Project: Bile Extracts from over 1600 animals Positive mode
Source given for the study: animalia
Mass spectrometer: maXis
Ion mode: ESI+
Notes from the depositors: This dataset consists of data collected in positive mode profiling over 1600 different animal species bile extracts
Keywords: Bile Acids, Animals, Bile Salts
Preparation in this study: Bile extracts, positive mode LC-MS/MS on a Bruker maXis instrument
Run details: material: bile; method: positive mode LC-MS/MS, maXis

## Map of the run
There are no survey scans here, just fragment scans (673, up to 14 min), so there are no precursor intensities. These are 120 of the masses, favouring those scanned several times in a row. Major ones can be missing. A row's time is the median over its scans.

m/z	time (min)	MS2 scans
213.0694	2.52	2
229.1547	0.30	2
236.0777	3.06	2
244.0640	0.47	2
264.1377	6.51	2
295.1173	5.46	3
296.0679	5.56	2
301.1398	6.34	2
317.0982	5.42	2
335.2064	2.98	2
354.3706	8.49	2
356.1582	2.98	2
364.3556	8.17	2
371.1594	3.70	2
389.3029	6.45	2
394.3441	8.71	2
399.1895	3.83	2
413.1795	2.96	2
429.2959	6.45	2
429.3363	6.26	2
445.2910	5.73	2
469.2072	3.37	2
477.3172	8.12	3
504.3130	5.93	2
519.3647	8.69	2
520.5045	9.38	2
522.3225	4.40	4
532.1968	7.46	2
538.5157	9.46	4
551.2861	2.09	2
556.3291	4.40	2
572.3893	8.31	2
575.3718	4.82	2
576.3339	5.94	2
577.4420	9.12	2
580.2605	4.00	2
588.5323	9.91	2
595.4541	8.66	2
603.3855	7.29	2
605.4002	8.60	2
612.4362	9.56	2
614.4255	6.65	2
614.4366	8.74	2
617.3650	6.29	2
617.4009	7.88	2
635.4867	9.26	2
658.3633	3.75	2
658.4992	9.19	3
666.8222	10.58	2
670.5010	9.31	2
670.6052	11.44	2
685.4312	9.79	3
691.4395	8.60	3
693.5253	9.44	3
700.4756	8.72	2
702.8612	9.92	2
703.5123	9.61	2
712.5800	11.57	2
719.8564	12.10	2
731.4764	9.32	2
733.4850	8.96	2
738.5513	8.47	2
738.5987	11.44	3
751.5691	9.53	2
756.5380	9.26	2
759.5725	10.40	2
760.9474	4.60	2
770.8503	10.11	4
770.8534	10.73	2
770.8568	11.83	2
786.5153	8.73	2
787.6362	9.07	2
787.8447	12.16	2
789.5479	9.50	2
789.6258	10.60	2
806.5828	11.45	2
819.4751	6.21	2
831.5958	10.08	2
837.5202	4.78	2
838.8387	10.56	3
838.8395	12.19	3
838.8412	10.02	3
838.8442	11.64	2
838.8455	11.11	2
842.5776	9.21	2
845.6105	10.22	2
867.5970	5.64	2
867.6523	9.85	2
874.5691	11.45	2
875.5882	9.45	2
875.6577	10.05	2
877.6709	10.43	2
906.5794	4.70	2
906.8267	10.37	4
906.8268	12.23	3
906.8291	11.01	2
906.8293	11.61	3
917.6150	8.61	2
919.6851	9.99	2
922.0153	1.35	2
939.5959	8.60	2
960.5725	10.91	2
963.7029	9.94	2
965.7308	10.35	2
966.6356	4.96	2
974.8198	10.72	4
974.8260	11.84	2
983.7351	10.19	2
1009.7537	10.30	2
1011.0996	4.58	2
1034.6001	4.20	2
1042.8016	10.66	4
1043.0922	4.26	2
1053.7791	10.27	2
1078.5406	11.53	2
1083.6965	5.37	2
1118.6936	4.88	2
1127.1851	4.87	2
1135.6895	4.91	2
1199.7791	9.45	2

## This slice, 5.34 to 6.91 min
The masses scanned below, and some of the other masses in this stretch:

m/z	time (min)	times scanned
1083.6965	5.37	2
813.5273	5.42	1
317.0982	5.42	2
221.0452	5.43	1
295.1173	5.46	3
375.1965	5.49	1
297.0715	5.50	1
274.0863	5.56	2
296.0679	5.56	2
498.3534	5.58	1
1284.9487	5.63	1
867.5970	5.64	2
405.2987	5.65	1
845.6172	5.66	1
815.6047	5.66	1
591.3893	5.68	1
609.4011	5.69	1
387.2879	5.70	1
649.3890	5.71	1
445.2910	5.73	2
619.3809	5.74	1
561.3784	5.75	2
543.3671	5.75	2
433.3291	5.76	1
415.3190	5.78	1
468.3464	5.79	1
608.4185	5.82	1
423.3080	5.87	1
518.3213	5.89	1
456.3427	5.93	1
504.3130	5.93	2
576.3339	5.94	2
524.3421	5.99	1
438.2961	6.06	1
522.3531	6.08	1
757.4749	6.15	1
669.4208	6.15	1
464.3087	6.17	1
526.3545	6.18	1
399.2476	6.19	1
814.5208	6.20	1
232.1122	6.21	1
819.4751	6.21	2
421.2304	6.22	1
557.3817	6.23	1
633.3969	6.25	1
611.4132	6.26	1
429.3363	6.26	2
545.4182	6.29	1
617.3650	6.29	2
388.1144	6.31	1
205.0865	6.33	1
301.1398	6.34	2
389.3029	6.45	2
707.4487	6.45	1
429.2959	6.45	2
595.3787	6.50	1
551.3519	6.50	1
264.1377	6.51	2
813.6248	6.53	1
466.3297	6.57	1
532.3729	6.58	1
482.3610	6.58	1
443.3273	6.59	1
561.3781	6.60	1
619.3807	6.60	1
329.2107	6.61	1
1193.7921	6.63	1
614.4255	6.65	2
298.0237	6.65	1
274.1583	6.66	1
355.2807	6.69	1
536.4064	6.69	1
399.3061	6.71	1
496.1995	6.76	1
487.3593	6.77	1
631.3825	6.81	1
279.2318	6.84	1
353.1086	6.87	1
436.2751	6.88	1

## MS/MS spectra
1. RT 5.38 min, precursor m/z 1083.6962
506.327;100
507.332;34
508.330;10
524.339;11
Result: Composition C58H103N2O12S2+; not identified further. Confidence 0.94. Class: Steroids and steroid derivatives.

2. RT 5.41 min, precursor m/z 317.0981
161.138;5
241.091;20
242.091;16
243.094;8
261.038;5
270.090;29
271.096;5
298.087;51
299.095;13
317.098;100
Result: Composition C15H18NaO6+; not identified further. This ion alone may not settle the call.

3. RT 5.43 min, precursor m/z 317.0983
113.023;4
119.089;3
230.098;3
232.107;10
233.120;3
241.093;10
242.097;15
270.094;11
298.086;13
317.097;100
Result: Composition C15H18NaO6+; not identified further. This ion alone may not settle the call.

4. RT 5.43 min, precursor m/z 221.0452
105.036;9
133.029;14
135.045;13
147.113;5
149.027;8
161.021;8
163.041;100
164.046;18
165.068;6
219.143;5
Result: Likely formula C11H8O5 ([M+H]+, ion C11H9O5+). Confidence 0.82.
Annotated peaks: 133.029 C8H5O2+ (C3H4O3 lost); 135.045 C8H7O2+ (C3H2O3 lost); 163.041 C9H7O3+ (C2H2O2 lost)

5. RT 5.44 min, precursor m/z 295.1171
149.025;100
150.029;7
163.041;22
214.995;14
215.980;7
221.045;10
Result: Likely formula C15H18O6 ([M+H]+, ion C15H19O6+). Confidence 0.96. Class: Benzene and substituted derivatives.
Annotated peaks: 149.025 C8H5O3+ (C7H14O3 lost); 163.041 C9H7O3+ (C6H12O3 lost); 221.045 C11H9O5+ (C4H10O lost)

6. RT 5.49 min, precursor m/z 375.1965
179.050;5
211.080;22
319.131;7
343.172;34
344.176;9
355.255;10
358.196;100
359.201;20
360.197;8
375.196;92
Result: Ion formula probably C22H31O3S+. Confidence 0.67.
Annotated peaks: 179.050 C13H7O+; 211.080 C11H15O2S+ (C11H16O lost); 343.172 C21H27O2S+ (CH4O lost); 375.196 precursor
Ranked candidates for C22H30O3S [M+H]+: Cc1cc(S(=O)c2cc(C)c(O)c(C(C)(C)C)c2)cc(C(C)(C)C)c1O 0.24; Cc1cc(O)c(C(C)(C)C)cc1S(=O)c1cc(C(C)(C)C)c(O)cc1C 0.23; Cc1cc(O)cc(C(C)(C)C)c1S(=O)c1c(C)cc(O)cc1C(C)(C)C 0.04; something else 0.49

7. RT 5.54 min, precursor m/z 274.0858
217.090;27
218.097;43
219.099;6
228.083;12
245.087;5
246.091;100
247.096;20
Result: Likely formula C18H11NO2 ([M+H]+, ion C18H12NO2+). Confidence 0.80.
Annotated peaks: 218.097 C16H12N+ (C2O2 lost); 228.083 C17H10N+ (CH2O2 lost); 246.091 C17H12NO+ (CO lost)

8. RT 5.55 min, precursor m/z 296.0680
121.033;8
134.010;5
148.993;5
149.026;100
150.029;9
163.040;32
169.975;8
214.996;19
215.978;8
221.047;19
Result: Appears at about the same time as scan 7, and together they fit one molecule, C18H11NO2, as [M+H]+ there and [M+Na]+ here. That would make the ion C18H11NNaO2+.

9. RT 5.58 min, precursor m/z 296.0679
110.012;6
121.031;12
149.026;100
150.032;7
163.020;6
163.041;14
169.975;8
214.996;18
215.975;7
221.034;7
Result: Appears at about the same time as scan 7, and the two masses fit one molecule, C18H11NO2, as [M+H]+ there and [M+Na]+ here. That would make the ion C18H11NNaO2+.

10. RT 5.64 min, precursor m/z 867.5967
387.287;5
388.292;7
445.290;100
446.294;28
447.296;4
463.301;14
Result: Composition C50H84NaO10+; not identified further. Confidence 1.00.

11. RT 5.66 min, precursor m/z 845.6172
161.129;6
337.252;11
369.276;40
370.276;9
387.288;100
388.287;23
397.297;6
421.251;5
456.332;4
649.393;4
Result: Composition C50H85O10+; not identified further. Confidence 0.99.
Annotated peaks: 337.252 C24H33O+; 369.276 C25H37O2+; 387.288 C25H39O3+; 397.297 C23H41O5+; 421.251 C31H33O+; 649.393 C36H57O10+ (C14H28 lost)

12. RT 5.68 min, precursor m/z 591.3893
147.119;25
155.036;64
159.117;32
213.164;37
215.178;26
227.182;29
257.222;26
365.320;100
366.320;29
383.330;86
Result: Ion formula probably C34H55O8+. Confidence 0.80.
Annotated peaks: 159.117 C12H15+; 213.164 C16H21+; 215.178 C16H23+; 227.182 C17H23+; 365.320 C27H41+; 383.330 C27H43O+

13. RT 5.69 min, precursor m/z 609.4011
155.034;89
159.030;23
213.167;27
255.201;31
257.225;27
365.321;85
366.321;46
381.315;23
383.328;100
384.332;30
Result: Ion formula probably C34H57O9+. Confidence 0.57.
Annotated peaks: 155.034 C7H7O4+; 159.030 C6H7O5+; 257.225 C19H29+; 365.321 C27H41+; 381.315 C27H41O+; 383.328 C27H43O+

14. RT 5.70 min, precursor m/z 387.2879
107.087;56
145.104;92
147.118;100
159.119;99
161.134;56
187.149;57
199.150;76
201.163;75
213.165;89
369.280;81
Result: Composition C25H39O3+; not identified further. Confidence 1.00. Class: Steroids and steroid derivatives. May be an in-source fragment.
Annotated peaks: 107.087 C8H11+; 147.118 C11H15+; 161.134 C12H17+; 187.149 C14H19+; 199.150 C15H19+ (C10H20O3 lost); 201.163 C15H21+ (C10H18O3 lost); 213.165 C16H21+ (C9H18O3 lost); 369.280 C25H37O2+ (H2O lost)

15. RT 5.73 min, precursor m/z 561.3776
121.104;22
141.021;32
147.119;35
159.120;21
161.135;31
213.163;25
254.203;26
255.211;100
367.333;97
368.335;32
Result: Ion formula probably C33H53O7+. This ion alone may not settle the call. Confidence 0.83.
Annotated peaks: 213.163 C16H21+; 255.211 C19H27+; 367.333 C27H43+ (C6H10O7 lost)

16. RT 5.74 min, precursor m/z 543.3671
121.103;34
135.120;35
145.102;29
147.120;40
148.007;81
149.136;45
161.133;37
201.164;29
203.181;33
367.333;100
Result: Ion formula probably C33H51O6+. Confidence 0.78.
Annotated peaks: 145.102 C11H13+; 161.133 C12H17+; 201.164 C15H21+; 203.181 C15H23+; 367.333 C27H43+ (C6H8O6 lost)

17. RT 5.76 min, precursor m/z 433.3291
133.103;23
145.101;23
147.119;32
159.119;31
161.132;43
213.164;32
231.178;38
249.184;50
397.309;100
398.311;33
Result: Composition C27H45O4+; not identified further. Confidence 1.00. Class: Steroids and steroid derivatives.
Annotated peaks: 145.101 C11H13+; 159.119 C12H15+; 161.132 C12H17+; 213.164 C16H21+; 249.184 C16H25O2+ (C11H20O2 lost); 397.309 C27H41O2+ (2 H2O lost)

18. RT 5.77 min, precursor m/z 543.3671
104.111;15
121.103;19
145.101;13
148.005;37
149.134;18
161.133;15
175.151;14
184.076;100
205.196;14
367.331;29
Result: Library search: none. No confident formula. Low-mass fragments fit 149.134 C11H17+, 121.103 C9H13+.

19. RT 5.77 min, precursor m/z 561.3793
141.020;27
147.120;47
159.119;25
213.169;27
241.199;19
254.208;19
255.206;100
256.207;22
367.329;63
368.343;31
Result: Ion formula probably C33H53O7+. A better scan would help confirm this. Some main peaks are unassigned, so the spectrum may be mixed.

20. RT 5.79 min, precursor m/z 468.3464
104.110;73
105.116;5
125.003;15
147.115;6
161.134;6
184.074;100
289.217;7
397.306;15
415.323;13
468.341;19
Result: Ion formula probably C23H51NO6P+. Confidence 0.55.
Annotated peaks: 147.115 C11H15+; 161.134 C12H17+; 397.306 C20H46O5P+ (C3H5NO lost); 468.341 precursor

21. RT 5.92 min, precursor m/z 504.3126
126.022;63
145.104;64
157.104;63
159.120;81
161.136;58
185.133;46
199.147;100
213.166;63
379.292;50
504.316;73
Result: Ion formula probably C29H46NO4S+. Confidence 0.69.
Annotated peaks: 126.022 C2H8NO3S+; 145.104 C8H17S+; 157.104 C9H17S+; 159.120 C9H19S+; 161.136 C9H21S+; 185.133 C14H17+; 199.147 C15H19+; 504.316 precursor

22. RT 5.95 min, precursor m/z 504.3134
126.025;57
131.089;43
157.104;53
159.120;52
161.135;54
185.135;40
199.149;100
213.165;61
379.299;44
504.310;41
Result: Ion formula probably C29H46NO4S+. May be an in-source fragment. Confidence 0.67.
Annotated peaks: 131.089 C7H15S+; 157.104 C9H17S+; 159.120 C9H19S+; 161.135 C9H21S+; 185.135 C11H21S+; 199.149 C15H19+; 504.310 precursor

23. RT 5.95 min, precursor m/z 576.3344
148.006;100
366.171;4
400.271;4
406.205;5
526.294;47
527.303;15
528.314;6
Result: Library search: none. Tentative formulas, best first: C32H50NO6S+, score 0.17.

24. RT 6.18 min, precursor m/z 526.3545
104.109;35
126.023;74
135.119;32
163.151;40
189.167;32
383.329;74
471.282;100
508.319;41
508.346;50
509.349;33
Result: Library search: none. No confident formula. Mass differences fit H2O to 508.346.

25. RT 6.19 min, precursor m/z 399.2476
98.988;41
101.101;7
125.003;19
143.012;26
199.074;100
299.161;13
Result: Likely Tri(butoxyethyl)phosphate, CCCCOCCOP(=O)(OCCOCCCC)OCCOCCCC (C18H39O7P, [M+H]+). Confidence 0.70. Class: Organic phosphoric acids and derivatives.
Annotated peaks: 299.161 C12H28O6P+ from *OP(=O)(OCCOCCCC)OCCOCCCC
Ranked candidates for C18H39O7P [M+H]+: Tri(butoxyethyl)phosphate, CCCCOCCOP(=O)(OCCOCCCC)OCCOCCCC 0.70; something else 0.30

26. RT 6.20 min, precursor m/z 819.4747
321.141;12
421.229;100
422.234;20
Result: Elutes with scan 25, and the two masses fit one molecule, C18H39O7P, as [M+H]+ there and [2M+Na]+ here. So this ion is probably C36H78NaO14P2+.

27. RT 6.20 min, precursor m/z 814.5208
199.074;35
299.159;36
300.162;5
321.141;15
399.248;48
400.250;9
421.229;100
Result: Appears at about the same time as scan 25, and the two masses fit one molecule, C18H39O7P, as [M+H]+ there and [2M+NH4]+ here. Likely Tri(butoxyethyl)phosphate, CCCCOCCOP(=O)(OCCOCCCC)OCCOCCCC (C18H39O7P, [2M+NH4]+). This ion alone may not settle the call. Confidence 0.85.

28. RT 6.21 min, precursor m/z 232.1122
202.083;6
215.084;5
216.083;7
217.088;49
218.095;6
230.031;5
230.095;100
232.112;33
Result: Composition C17H14N+; not identified further.

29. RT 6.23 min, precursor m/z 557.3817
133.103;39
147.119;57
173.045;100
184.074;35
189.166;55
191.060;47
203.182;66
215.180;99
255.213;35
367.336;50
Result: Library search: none. No confident formula.

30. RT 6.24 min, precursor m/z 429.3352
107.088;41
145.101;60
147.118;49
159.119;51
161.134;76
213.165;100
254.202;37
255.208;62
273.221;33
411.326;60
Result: Composition C28H45O3+; not identified further. Confidence 1.00. Class: Steroids and steroid derivatives.
Annotated peaks: 145.101 C11H13+; 147.118 C11H15+; 161.134 C12H17+; 213.165 C16H21+; 273.221 C19H29O+ (C9H16O2 lost); 411.326 C28H43O2+ (H2O lost)

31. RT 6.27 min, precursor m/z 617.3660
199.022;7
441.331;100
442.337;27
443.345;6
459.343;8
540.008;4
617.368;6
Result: Ion formula probably C33H54NaO9+. A better scan would help confirm this. Confidence 0.73.
Annotated peaks: 441.331 C27H46NaO3+ (C6H8O6 lost); 443.345 C27H48NaO3+ (C6H6O6 lost); 617.368 precursor

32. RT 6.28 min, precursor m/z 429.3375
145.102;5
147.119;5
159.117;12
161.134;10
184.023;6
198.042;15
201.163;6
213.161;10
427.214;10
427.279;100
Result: Composition C28H45O3+; not identified further. A better scan would help confirm this. Some main peaks are unassigned, so the spectrum may be mixed.

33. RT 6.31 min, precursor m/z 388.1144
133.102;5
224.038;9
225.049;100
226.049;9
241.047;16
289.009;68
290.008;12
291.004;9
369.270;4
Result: Ion formula probably C19H22N3O2S2+. Confidence 0.54.
Annotated peaks: 133.102 C10H13+; 225.049 C13H9N2S+ (C6H13NO2S lost); 241.047 C10H13N2OS2+ (C9H9NO lost); 289.009 C13H9N2O2S2+ (C6H13N lost); 290.008 C12H8N3O2S2+ (C7H14 lost)

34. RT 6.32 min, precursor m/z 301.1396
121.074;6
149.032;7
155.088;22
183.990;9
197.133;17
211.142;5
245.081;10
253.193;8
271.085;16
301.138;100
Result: Ion formula probably C16H22NaO4+. A better scan would help confirm this.

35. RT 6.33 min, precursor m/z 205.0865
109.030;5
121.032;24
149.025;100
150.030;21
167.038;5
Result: Composition C12H13O3+; not identified further. Confidence 0.99.
Annotated peaks: 109.030 C6H5O2+ (C6H8O lost); 149.025 C8H5O3+ (C4H8 lost)
Ranked candidates for C12H14O4 [M+H-H2O]+: Monobutyl phthalate, CCCCOC(=O)c1ccccc1C(=O)O 0.42; something else 0.58

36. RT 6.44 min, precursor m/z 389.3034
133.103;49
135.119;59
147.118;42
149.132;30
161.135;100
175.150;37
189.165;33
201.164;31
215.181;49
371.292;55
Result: Composition C25H41O3+; not identified further. Confidence 1.00. Class: Steroids and steroid derivatives.
Annotated peaks: 135.119 C10H15+; 147.118 C11H15+; 149.132 C11H17+; 175.150 C13H19+; 189.165 C14H21+; 201.164 C15H21+ (C10H20O3 lost); 215.181 C16H23+ (C9H18O3 lost); 371.292 C25H39O2+ (H2O lost)
Ranked candidates for C25H42O4 [M+H-H2O]+: Methyl Deoxycholate, COC(=O)CCC(C)C1CCC2C3CCC4CC(O)CCC4(C)C3CC(O)C12C 0.23; COC1CCC2(C)C(CCC3C2CC(O)C2(C)C(C(C)CCC(=O)O)CCC32)C1 0.03; something else 0.74

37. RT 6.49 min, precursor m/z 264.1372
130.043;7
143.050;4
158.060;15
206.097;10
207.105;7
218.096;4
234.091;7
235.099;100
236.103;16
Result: Likely formula C18H17NO ([M+H]+, ion C18H18NO+). Confidence 0.96.
Annotated peaks: 143.050 C10H7O+ (C8H11N lost); 158.060 C10H8NO+ (C8H10 lost); 206.097 C15H12N+ (C3H6O lost); 218.096 C16H12N+ (C2H6O lost); 234.091 C16H12NO+ (C2H6 lost)

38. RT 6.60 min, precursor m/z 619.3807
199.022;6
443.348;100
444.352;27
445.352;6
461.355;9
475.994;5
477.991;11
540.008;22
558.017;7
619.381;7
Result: Ion formula probably C33H56NaO9+. Confidence 0.62.
Annotated peaks: 443.348 C27H48NaO3+ (C6H8O6 lost); 461.355 C27H50NaO4+ (C6H6O5 lost); 619.381 precursor

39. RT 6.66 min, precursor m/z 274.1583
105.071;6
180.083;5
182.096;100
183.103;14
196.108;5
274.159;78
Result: Likely formula C20H19N ([M+H]+, ion C20H20N+). Confidence 0.97. Class: Benzene and substituted derivatives.
Annotated peaks: 105.071 C8H9+ (C12H11N lost); 182.096 C13H12N+ (C7H8 lost); 274.159 precursor

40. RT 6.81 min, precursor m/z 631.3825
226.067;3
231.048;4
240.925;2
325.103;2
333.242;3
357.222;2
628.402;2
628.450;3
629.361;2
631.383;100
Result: Likely formula C34H56O9 ([M+Na]+, ion C34H56NaO9+). A better scan would help confirm this. Confidence 0.73.
Annotated peaks: 357.222 C17H34NaO6+; 631.383 precursor

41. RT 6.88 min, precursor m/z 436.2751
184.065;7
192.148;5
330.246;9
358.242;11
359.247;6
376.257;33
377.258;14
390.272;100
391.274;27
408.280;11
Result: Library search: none. No confident formula. Mass differences fit CO to 408.280, CH2O2 to 390.272, C2H4O2 to 376.257.

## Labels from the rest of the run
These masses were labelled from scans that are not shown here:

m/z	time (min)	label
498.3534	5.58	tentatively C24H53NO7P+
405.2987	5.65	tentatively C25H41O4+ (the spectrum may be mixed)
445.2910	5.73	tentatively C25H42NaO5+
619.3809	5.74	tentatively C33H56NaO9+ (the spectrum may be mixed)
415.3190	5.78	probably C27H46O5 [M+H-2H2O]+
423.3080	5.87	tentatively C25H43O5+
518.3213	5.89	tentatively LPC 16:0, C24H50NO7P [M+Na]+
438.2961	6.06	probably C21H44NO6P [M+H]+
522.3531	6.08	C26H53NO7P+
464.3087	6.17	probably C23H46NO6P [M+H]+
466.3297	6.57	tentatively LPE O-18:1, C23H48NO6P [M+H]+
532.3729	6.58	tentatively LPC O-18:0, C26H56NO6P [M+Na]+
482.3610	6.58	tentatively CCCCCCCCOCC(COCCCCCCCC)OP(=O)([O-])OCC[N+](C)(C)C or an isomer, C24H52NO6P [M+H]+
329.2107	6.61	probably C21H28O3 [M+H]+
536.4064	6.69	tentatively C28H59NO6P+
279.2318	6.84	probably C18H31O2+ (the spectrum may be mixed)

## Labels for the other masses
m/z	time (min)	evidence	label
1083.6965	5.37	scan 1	C58H103N2O12S2+
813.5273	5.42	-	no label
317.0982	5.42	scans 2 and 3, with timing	probably [M+Na]+ of the molecule that gives 295.1173 (C15H18O6)
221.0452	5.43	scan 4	probably C11H8O5 [M+H]+
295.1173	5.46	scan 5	probably C15H18O6 [M+H]+
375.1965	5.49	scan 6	tentatively C22H31O3S+
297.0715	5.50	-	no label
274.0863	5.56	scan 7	probably C18H11NO2 [M+H]+
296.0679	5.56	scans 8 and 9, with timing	probably [M+Na]+ of the molecule that gives 274.0863 (C18H11NO2)
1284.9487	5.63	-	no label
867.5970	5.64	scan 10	C50H84NaO10+
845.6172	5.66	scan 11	C50H85O10+
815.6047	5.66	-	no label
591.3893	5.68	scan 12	tentatively C34H55O8+
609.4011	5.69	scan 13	tentatively C34H57O9+
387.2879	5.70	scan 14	C25H39O3+
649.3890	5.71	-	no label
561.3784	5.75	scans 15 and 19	tentatively C33H53O7+
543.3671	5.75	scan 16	tentatively C33H51O6+
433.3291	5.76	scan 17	C27H45O4+
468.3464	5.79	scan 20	tentatively C23H51NO6P+
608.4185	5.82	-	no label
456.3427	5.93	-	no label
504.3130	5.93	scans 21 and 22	tentatively C29H46NO4S+
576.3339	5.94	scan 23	no label
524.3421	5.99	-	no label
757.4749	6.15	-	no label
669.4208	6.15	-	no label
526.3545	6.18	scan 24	no label
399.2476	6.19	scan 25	likely Tri(butoxyethyl)phosphate, C18H39O7P [M+H]+, usually a lab contaminant
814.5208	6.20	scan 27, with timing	probably [2M+NH4]+ of the molecule that gives 399.2476 (likely Tri(butoxyethyl)phosphate), usually a lab contaminant
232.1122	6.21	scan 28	probably C17H14N+
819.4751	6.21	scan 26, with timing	probably [2M+Na]+ of the molecule that gives 399.2476 (likely Tri(butoxyethyl)phosphate), usually a lab contaminant
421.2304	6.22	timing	probably [M+Na]+ of the molecule that gives 399.2476 (likely Tri(butoxyethyl)phosphate), usually a lab contaminant
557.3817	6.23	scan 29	no label
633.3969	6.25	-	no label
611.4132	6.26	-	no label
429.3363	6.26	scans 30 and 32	C28H45O3+
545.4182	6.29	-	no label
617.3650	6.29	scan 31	tentatively C33H54NaO9+
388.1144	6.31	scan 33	tentatively C19H22N3O2S2+
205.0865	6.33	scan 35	C12H13O3+
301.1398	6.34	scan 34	tentatively C16H22NaO4+
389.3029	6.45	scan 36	C25H41O3+
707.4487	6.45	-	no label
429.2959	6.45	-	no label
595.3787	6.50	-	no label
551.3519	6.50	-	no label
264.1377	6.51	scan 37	probably C18H17NO [M+H]+
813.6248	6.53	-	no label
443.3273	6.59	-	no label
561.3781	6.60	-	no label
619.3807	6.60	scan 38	tentatively C33H56NaO9+
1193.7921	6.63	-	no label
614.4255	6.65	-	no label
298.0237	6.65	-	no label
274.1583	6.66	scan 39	probably C20H19N [M+H]+
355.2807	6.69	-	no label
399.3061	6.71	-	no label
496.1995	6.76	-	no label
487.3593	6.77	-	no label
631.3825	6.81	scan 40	probably C34H56O9 [M+Na]+
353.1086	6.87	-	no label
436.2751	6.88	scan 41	no label

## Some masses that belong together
- At 5.46 min, 2 masses probably come from one molecule, C15H18O6: 295.1173 [M+H]+ and 317.0982 [M+Na]+.
- At 5.56 min, 2 masses probably come from one molecule, C18H11NO2: 274.0863 [M+H]+ and 296.0679 [M+Na]+.
- At 6.19 min, 4 masses probably come from one molecule, likely Tri(butoxyethyl)phosphate (C18H39O7P), usually a lab contaminant: 399.2476 [M+H]+, 421.2304 [M+Na]+, 819.4751 [2M+Na]+ and 814.5208 [2M+NH4]+.